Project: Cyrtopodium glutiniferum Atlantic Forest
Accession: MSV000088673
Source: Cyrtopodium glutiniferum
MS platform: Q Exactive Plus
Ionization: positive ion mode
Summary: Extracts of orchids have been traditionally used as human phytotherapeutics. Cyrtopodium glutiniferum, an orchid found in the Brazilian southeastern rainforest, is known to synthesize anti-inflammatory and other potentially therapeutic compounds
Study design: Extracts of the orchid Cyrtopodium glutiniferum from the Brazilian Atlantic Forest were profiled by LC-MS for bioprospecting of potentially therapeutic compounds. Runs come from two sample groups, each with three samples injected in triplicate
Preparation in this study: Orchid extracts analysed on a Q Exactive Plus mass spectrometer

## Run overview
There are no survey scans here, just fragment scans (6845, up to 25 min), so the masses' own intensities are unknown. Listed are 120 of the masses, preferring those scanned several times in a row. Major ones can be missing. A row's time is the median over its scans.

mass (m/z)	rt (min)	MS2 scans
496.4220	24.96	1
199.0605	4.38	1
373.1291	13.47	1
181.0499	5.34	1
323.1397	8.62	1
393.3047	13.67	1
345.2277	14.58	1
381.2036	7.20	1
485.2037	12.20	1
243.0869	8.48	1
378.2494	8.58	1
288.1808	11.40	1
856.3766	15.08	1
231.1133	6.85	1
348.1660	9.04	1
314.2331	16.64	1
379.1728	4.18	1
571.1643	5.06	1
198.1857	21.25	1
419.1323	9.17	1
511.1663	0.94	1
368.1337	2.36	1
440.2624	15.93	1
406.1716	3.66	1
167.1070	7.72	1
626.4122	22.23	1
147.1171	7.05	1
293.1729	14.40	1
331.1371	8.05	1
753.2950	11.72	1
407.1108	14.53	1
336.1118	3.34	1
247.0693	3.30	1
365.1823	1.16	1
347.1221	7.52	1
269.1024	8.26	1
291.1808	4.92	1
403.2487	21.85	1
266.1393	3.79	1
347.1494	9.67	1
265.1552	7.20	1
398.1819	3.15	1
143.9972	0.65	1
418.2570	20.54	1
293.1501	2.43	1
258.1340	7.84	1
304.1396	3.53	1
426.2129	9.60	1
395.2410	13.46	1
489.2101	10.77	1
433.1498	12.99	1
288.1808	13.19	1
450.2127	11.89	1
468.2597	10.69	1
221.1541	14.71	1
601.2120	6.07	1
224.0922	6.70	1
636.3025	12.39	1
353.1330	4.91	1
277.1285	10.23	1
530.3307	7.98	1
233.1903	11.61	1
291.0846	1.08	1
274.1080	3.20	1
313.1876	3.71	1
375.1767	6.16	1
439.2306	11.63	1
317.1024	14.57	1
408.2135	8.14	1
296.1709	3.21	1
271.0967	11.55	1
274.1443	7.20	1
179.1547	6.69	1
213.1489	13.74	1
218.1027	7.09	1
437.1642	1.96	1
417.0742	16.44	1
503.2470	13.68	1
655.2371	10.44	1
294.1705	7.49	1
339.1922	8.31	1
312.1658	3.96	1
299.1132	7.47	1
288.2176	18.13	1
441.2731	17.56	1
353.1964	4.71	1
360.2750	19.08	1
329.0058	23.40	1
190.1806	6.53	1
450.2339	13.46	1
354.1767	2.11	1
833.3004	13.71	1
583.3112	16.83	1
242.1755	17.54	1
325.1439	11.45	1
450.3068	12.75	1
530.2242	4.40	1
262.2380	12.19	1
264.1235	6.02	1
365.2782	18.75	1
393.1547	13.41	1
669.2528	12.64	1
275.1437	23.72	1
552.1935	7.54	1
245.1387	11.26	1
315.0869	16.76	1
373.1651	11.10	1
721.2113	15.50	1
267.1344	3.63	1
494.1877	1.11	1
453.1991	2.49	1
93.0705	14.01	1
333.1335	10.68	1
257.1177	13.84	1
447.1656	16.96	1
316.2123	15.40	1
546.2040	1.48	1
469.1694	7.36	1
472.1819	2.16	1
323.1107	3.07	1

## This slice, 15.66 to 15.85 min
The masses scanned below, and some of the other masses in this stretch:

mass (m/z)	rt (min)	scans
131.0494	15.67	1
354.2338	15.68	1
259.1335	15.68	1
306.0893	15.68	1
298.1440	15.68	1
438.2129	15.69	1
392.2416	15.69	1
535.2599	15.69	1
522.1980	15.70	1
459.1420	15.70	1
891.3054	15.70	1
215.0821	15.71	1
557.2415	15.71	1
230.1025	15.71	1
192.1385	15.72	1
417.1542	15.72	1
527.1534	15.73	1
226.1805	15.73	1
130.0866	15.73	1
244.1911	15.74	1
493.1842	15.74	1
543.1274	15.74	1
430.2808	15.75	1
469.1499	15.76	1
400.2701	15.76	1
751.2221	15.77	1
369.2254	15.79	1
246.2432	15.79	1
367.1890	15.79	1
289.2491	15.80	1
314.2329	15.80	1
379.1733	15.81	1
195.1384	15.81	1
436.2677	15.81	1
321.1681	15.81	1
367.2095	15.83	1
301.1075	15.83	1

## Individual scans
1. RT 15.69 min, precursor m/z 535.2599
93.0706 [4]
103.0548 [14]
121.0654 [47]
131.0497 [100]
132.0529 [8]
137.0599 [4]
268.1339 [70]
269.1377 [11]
Composition C34H35N2O4+; not identified further.
Assigned peaks:
268.1339 C17H18NO2+
131.0497 C9H7O+
121.0654 C8H9O+
103.0548 C8H7+

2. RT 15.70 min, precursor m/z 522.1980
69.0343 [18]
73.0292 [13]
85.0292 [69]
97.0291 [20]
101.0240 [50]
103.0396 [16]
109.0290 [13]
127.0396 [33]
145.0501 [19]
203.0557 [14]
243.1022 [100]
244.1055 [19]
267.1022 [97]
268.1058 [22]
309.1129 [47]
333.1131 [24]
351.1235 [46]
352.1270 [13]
C25H32NO11+; most likely C25H28O11 as [M+NH4]+. No structure assigned.
Assigned peaks:
309.1129 C19H17O4+
267.1022 C17H15O3+
243.1022 C15H15O3+
203.0557 C8H11O6+
145.0501 C6H9O4+
127.0396 C6H7O3+
109.0290 C6H5O2+
103.0396 C4H7O3+
101.0240 C4H5O3+
97.0291 C5H5O2+
85.0292 C4H5O2+
73.0292 C3H5O2+
69.0343 C4H5O+

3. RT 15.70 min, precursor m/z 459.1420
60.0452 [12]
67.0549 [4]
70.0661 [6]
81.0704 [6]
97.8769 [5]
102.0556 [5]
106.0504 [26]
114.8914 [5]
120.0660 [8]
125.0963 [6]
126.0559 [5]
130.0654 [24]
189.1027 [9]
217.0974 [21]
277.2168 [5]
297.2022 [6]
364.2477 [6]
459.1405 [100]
Fragments with one fitting formula: 130.0654 C9H8N+, 126.0559 C6H8NO2+, 125.0963 C8H13O+, 120.0660 C4H10NO3+, 106.0504 C3H8NO3+, 102.0556 C4H8NO2+, 81.0704 C6H9+, 67.0549 C5H7+. Possible markers: 130.0654 (indole methylene). No formula scored well. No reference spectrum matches.

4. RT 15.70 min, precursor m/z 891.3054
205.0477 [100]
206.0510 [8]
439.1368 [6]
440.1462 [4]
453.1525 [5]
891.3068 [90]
C44H52NaO18+; most likely C44H52O18 as [M+Na]+. No structure assigned.
Possible structures for C44H52O18 [M+Na]+ (probability):
14% COc1cc(C(=O)C(CO)Oc2c(OC)cc(C3OCC4C(c5cc(OC)c(OC(CO)C(O)c6cc(OC)c(O)c(OC)c6)c(OC)c5)OCC34)cc2OC)cc(OC)c1O (in silico)
4% COc1cc(C(=O)C(CO)Oc2c(OC)cc(C(O)C(CO)Oc3c(OC)cc(C4OCC5C(c6cc(OC)c(O)c(OC)c6)OCC45)cc3OC)cc2OC)cc(OC)c1O (in silico)
82% something else
Assigned peaks:
891.3068 C44H52NaO18+ precursor
205.0477 C9H10NaO4+

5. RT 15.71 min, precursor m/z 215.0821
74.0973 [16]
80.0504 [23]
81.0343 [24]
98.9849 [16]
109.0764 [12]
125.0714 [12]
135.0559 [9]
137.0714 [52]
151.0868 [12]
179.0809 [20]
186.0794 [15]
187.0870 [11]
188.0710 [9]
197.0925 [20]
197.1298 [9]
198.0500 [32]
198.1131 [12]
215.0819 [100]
Composition C12H11N2O2+; not identified further.

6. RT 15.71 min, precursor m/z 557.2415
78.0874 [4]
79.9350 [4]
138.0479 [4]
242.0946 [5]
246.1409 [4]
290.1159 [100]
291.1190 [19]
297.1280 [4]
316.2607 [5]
Composition C34H34N2NaO4+; not identified further. Another ion of the same compound would help confirm this.
Assigned peaks:
297.1280 C22H17O+
290.1159 C17H17NNaO2+
242.0946 C16H13NNa+

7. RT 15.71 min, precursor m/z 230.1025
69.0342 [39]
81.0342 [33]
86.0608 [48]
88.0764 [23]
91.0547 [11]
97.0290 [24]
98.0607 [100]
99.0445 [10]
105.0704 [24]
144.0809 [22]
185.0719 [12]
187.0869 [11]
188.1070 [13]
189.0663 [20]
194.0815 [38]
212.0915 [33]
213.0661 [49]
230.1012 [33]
Composition C10H16NO5+; not identified further.
Assigned peaks:
230.1012 C10H16NO5+ precursor
194.0815 C10H12NO3+ (2 H2O lost)
105.0704 C8H9+
99.0445 C5H7O2+
98.0607 C5H8NO+
97.0290 C5H5O2+
91.0547 C7H7+
88.0764 C4H10NO+
86.0608 C4H8NO+
81.0342 C5H5O+
69.0342 C4H5O+

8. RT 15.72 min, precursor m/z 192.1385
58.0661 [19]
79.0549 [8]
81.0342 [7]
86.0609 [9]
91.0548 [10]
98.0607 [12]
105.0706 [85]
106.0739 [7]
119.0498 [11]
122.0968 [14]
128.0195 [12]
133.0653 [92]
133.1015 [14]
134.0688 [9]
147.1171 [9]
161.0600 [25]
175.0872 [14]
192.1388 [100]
Composition C12H18NO+; not identified further.
Assigned peaks:
192.1388 C12H18NO+ precursor
147.1171 C11H15+ (CH3NO lost)
133.1015 C10H13+ (C2H5NO lost)
133.0653 C9H9O+ (C3H9N lost)
122.0968 C8H12N+ (C4H6O lost)
119.0498 C8H7O+ (C4H11N lost)
105.0706 C8H9+ (C4H9NO lost)
98.0607 C5H8NO+ (C7H10 lost)
91.0548 C7H7+
86.0609 C4H8NO+
81.0342 C5H5O+
79.0549 C6H7+
58.0661 C3H8N+

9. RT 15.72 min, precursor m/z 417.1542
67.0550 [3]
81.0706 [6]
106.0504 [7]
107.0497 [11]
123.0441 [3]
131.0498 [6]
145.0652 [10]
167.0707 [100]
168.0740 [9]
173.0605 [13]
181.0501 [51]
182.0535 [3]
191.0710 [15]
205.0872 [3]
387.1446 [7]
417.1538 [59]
Fragments with one fitting formula: 145.0652 C10H9O+, 107.0497 C7H7O+, 106.0504 C3H8NO3+, 81.0706 C6H9+. No formula scored well. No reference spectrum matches. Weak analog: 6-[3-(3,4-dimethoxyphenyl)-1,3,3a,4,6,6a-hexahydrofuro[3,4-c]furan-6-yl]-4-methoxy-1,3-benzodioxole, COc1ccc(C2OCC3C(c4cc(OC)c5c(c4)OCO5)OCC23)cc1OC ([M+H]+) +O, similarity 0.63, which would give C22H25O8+.

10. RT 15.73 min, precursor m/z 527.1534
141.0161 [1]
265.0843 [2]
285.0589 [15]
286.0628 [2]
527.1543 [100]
Comes out with scan 2, and the two masses fit one molecule, C25H28O11, as [M+NH4]+ there and [M+Na]+ here. So this ion is probably C25H28NaO11+.
Assigned peaks:
527.1543 C25H28NaO11+ precursor
285.0589 C10H14NaO8+
265.0843 C15H14NaO3+
141.0161 C4H6NaO4+

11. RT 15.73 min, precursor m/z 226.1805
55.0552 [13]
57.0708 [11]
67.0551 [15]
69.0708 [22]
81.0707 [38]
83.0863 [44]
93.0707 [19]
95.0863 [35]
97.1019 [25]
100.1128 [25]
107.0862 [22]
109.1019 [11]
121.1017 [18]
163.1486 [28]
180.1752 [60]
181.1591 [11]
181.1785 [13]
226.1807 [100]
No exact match. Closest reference: FA 13:1;O2 ([M+H-H2O]+ 227.1642), shifted by -0.9840 (+HN -O). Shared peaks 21, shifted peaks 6. Ion formula C13H24NO2+. Likely change: O replaced by NH (such as acid to amide). The formula is firmer than the structure.
Assigned peaks:
226.1807 C13H24NO2+ precursor
181.1591 C12H21O+ (CH3NO lost)
180.1752 C12H22N+ (CH2O2 lost)
163.1486 C12H19+ (CH5NO2 lost)
121.1017 C9H13+
109.1019 C8H13+
107.0862 C8H11+
97.1019 C7H13+
95.0863 C7H11+
93.0707 C7H9+
83.0863 C6H11+
81.0707 C6H9+
69.0708 C5H9+
67.0551 C5H7+
57.0708 C4H9+
55.0552 C4H7+

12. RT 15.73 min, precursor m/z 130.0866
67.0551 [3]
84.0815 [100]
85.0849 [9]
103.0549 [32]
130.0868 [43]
C6H12NO2+; most likely C6H11NO2 as [M+H]+. No structure assigned.
Assigned peaks:
130.0868 C6H12NO2+ precursor
84.0815 C5H10N+ (CH2O2 lost)

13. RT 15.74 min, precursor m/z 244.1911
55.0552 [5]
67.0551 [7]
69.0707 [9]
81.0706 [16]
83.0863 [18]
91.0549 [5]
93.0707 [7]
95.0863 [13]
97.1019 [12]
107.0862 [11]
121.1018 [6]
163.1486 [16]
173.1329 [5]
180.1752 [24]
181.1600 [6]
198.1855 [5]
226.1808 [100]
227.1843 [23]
C13H26NO3+; most likely C13H25NO3 as [M+H]+. No structure assigned. Class: Fatty Acyls.
Possible structures for C13H25NO3 [M+H]+ (probability):
21% 13-amino-13-oxotridecanoic acid, NC(=O)CCCCCCCCCCCC(=O)O (in silico)
79% something else
Assigned peaks:
226.1808 C13H24NO2+ (H2O lost)
198.1855 C12H24NO+ (CH2O2 lost)
181.1600 C12H21O+ (CH5NO2 lost)
180.1752 C12H22N+ (CH2O2 + H2O lost)
173.1329 C13H17+
163.1486 C12H19+
121.1018 C9H13+
107.0862 C8H11+
97.1019 C7H13+
95.0863 C7H11+
93.0707 C7H9+
91.0549 C7H7+
83.0863 C6H11+
81.0706 C6H9+
69.0707 C5H9+
67.0551 C5H7+
55.0552 C4H7+

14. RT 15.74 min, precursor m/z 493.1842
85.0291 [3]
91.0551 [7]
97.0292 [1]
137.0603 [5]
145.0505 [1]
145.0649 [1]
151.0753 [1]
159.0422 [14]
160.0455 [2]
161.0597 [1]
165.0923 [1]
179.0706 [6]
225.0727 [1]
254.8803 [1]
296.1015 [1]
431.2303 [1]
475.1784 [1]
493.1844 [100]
Fragments with one fitting formula: 165.0923 C10H13O2+, 145.0505 C6H9O4+, 97.0292 C5H5O2+, 91.0551 C7H7+, 85.0291 C4H5O2+. Possible markers: 91.0551 (benzyl or tropylium). No formula scored well. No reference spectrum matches.

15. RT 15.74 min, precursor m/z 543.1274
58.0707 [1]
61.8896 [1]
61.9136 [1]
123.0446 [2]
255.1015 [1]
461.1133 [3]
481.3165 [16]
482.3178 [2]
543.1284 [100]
Elutes with scan 2, and the two masses fit one molecule, C25H28O11, as [M+NH4]+ there and [M+K]+ here. So this ion is probably C25H28KO11+.

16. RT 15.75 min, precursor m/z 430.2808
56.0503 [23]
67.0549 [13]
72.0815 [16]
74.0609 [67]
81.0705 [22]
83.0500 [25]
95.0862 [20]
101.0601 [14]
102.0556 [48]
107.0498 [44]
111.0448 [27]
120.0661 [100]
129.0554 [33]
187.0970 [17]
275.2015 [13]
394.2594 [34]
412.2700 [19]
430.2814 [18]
C22H40NO7+; most likely C22H39NO7 as [M+H]+. No structure assigned.
Assigned peaks:
430.2814 C22H40NO7+ precursor
187.0970 C9H15O4+
129.0554 C6H9O3+
120.0661 C4H10NO3+
111.0448 C6H7O2+
107.0498 C7H7O+
102.0556 C4H8NO2+
101.0601 C5H9O2+
95.0862 C7H11+
83.0500 C5H7O+
81.0705 C6H9+
74.0609 C3H8NO+
72.0815 C4H10N+
67.0549 C5H7+
56.0503 C3H6N+

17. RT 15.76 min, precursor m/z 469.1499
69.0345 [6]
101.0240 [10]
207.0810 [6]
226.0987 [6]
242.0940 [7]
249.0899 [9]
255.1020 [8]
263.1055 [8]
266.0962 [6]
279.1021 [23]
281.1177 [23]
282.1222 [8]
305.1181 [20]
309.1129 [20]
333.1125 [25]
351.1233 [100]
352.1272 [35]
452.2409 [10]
Elutes with scan 2, and the two masses fit one molecule, C25H28O11, as [M+NH4]+ there and [M+H-2H2O]+ here. So this ion is probably C25H25O9+.

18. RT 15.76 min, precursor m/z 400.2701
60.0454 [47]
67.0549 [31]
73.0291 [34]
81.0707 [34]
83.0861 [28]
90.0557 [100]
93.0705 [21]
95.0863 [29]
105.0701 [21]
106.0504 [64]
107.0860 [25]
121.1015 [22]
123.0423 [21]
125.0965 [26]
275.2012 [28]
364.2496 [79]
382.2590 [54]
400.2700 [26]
C21H38NO6+; most likely C21H37NO6 as [M+H]+. No structure assigned.
Assigned peaks:
400.2700 C21H38NO6+ precursor
364.2496 C21H34NO4+ (2 H2O lost)
275.2012 C18H27O2+
125.0965 C8H13O+
121.1015 C9H13+
107.0860 C8H11+
106.0504 C3H8NO3+
105.0701 C8H9+
95.0863 C7H11+
93.0705 C7H9+
90.0557 C3H8NO2+
83.0861 C6H11+
81.0707 C6H9+
73.0291 C3H5O2+
67.0549 C5H7+
60.0454 C2H6NO+

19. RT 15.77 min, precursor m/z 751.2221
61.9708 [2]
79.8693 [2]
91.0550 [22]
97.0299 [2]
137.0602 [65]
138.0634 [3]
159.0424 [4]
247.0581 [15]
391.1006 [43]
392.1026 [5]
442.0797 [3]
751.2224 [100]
C36H40NaO16+; most likely C36H40O16 as [M+Na]+. No structure assigned.
Assigned peaks:
751.2224 C36H40NaO16+ precursor
247.0581 C11H12NaO5+
159.0424 C8H8NaO2+
137.0602 C8H9O2+
91.0550 C7H7+

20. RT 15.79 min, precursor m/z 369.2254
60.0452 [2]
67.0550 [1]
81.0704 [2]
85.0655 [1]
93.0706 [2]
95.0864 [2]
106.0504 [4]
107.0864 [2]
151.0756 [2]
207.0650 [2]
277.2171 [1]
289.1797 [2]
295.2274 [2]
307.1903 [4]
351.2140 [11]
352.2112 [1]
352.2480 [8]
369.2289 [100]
Fragments with one fitting formula: 107.0864 C8H11+, 106.0504 C3H8NO3+, 95.0864 C7H11+, 93.0706 C7H9+, 85.0655 C5H9O+, 81.0704 C6H9+, 67.0550 C5H7+. No formula scored well. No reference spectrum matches.

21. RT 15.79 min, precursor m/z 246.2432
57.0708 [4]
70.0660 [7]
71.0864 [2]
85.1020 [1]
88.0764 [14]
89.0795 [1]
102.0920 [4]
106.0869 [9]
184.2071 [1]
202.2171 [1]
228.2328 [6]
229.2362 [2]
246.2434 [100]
Composition C14H32NO2+; not identified further.
Assigned peaks:
246.2434 C14H32NO2+ precursor
228.2328 C14H30NO+ (H2O lost)
202.2171 C12H28NO+ (C2H4O lost)
85.1020 C6H13+
71.0864 C5H11+
57.0708 C4H9+

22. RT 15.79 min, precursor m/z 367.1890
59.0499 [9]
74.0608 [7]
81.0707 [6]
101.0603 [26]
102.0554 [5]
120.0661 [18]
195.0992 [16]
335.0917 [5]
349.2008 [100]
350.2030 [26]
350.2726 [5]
Composition C18H32KO5+; not identified further. Another ion of the same compound would help confirm this.

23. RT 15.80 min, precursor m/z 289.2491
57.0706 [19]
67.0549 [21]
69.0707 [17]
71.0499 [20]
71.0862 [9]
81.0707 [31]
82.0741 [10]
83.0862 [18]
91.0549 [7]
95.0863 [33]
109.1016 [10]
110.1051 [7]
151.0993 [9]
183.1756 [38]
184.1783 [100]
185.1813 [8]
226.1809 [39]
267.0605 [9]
Fragments with one fitting formula: 109.1016 C8H13+, 95.0863 C7H11+, 83.0862 C6H11+, 81.0707 C6H9+, 71.0862 C5H11+, 71.0499 C4H7O+, 69.0707 C5H9+, 67.0549 C5H7+, 57.0706 C4H9+. No formula scored well. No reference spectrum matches.

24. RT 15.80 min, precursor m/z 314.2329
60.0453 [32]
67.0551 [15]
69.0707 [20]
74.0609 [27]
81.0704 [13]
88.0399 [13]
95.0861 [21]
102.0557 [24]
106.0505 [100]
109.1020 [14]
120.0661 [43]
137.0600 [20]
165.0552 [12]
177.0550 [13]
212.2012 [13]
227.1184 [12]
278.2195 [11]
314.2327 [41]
Composition C17H32NO4+; not identified further.
Assigned peaks:
314.2327 C17H32NO4+ precursor
212.2012 C13H26NO+
165.0552 C9H9O3+
137.0600 C8H9O2+
120.0661 C4H10NO3+
109.1020 C8H13+
106.0505 C3H8NO3+
102.0557 C4H8NO2+
95.0861 C7H11+
88.0399 C3H6NO2+
81.0704 C6H9+
74.0609 C3H8NO+
69.0707 C5H9+
67.0551 C5H7+
60.0453 C2H6NO+

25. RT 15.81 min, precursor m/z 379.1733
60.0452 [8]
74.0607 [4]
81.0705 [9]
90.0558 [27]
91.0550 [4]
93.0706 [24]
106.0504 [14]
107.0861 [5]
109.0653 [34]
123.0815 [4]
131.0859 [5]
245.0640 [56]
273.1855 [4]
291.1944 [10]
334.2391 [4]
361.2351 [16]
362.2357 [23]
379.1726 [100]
C18H28NaO7+; most likely C18H28O7 as [M+Na]+. No structure assigned.
Assigned peaks:
379.1726 C18H28NaO7+ precursor
291.1944 C16H28NaO3+ (C2O4 lost)
245.0640 C8H14NaO7+
131.0859 C10H11+
123.0815 C8H11O+
109.0653 C7H9O+
107.0861 C8H11+
93.0706 C7H9+
91.0550 C7H7+
81.0705 C6H9+

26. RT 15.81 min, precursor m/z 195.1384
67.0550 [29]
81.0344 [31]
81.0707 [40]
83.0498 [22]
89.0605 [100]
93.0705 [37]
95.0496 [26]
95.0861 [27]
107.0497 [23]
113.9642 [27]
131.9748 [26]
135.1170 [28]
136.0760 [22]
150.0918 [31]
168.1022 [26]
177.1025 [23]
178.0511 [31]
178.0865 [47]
Composition C12H19O2+; not identified further.
Assigned peaks:
135.1170 C10H15+ (C2H4O2 lost)
107.0497 C7H7O+ (C5H12O lost)
95.0861 C7H11+
95.0496 C6H7O+
93.0705 C7H9+
83.0498 C5H7O+
81.0707 C6H9+
81.0344 C5H5O+
67.0550 C5H7+

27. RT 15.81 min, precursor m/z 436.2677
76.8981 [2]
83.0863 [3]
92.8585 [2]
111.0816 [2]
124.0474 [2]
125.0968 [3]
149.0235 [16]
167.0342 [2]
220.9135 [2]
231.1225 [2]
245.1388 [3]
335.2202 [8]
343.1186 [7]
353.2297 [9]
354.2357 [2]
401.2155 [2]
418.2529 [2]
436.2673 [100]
Tentative composition C22H39NNaO6+.
Possible structures for C22H39NO6 [M+Na]+ (probability):
4% CCCCCCCCCCC(=O)CCCCCCC(=O)NC(CC(=O)O)C(=O)O (in silico)
4% CCCCCCCCC(=O)CCCCCCCCC(=O)NC(CC(=O)O)C(=O)O (in silico)
3% CCCCCCCCCC(=O)CCCCCCCC(=O)NC(CC(=O)O)C(=O)O (in silico)
89% something else
Assigned peaks:
436.2673 C22H39NNaO6+ precursor
335.2202 C18H32NaO4+
245.1388 C12H21O5+
231.1225 C9H20NaO5+
167.0342 C8H7O4+
149.0235 C8H5O3+
125.0968 C8H13O+
111.0816 C7H11O+
83.0863 C6H11+

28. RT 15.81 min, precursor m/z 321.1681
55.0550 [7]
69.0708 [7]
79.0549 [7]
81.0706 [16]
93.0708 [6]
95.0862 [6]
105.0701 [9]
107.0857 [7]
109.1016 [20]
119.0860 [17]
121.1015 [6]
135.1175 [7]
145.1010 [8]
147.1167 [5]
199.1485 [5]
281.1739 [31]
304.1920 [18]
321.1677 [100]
Tentative composition C16H26NaO5+.
Assigned peaks:
321.1677 C16H26NaO5+ precursor
199.1485 C15H19+
147.1167 C11H15+
145.1010 C11H13+
135.1175 C10H15+
121.1015 C9H13+
119.0860 C9H11+
109.1016 C8H13+
107.0857 C8H11+
105.0701 C8H9+
95.0862 C7H11+
93.0708 C7H9+
81.0706 C6H9+
79.0549 C6H7+
69.0708 C5H9+
55.0550 C4H7+

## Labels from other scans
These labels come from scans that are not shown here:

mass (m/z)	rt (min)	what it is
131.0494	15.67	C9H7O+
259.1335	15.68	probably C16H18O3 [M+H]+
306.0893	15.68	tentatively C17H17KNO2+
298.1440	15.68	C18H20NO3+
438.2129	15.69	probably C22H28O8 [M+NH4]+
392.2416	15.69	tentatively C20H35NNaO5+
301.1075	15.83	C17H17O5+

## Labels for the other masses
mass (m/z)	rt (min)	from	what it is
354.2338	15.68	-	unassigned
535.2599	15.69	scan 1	C34H35N2O4+
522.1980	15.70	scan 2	probably C25H28O11 [M+NH4]+
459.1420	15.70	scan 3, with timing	probably [M+K]+ of the molecule that gives 438.2129 (C22H28O8)
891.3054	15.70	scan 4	probably C44H52O18 [M+Na]+
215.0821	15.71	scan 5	probably C12H11N2O2+
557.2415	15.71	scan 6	probably C34H34N2NaO4+
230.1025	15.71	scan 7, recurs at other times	C10H16NO5+ (perhaps background, or a peak's tail)
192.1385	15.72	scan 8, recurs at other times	C12H18NO+ (perhaps background, or a peak's tail)
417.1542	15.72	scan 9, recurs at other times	unassigned (perhaps background, or a peak's tail)
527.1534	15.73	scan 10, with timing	probably [M+Na]+ of the molecule that gives 522.1980 (C25H28O11)
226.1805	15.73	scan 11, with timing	probably [M+H-H2O]+ of the molecule that gives 244.1911 (C13H25NO3)
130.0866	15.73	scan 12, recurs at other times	probably C6H11NO2 [M+H]+ (perhaps background, or a peak's tail)
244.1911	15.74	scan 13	probably C13H25NO3 [M+H]+
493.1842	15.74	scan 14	unassigned
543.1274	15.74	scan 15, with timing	probably [M+K]+ of the molecule that gives 522.1980 (C25H28O11)
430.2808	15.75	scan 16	probably C22H39NO7 [M+H]+
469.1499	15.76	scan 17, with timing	probably [M+H-2H2O]+ of the molecule that gives 522.1980 (C25H28O11)
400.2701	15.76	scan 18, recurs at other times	probably C21H37NO6 [M+H]+ (perhaps background, or a peak's tail)
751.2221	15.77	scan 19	probably C36H40O16 [M+Na]+
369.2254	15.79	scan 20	unassigned
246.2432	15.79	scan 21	C14H32NO2+
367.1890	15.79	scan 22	probably C18H32KO5+
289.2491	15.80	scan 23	unassigned
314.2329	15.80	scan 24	C17H32NO4+
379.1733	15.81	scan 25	probably C18H28O7 [M+Na]+
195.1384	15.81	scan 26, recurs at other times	C12H19O2+ (perhaps background, or a peak's tail)
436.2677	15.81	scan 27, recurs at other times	tentatively C22H39NNaO6+ (perhaps background, or a peak's tail)
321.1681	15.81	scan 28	tentatively C16H26NaO5+
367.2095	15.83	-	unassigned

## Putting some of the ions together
- At 15.69 min, 2 masses probably come from one molecule, C22H28O8: 438.2129 [M+NH4]+ and 459.1420 [M+K]+.
- At 15.70 min, 4 masses probably come from one molecule, C25H28O11: 522.1980 [M+NH4]+, 527.1534 [M+Na]+, 543.1274 [M+K]+ and 469.1499 [M+H-2H2O]+.
- At 15.74 min, 2 masses probably come from one molecule, C13H25NO3: 244.1911 [M+H]+ and 226.1805 [M+H-H2O]+.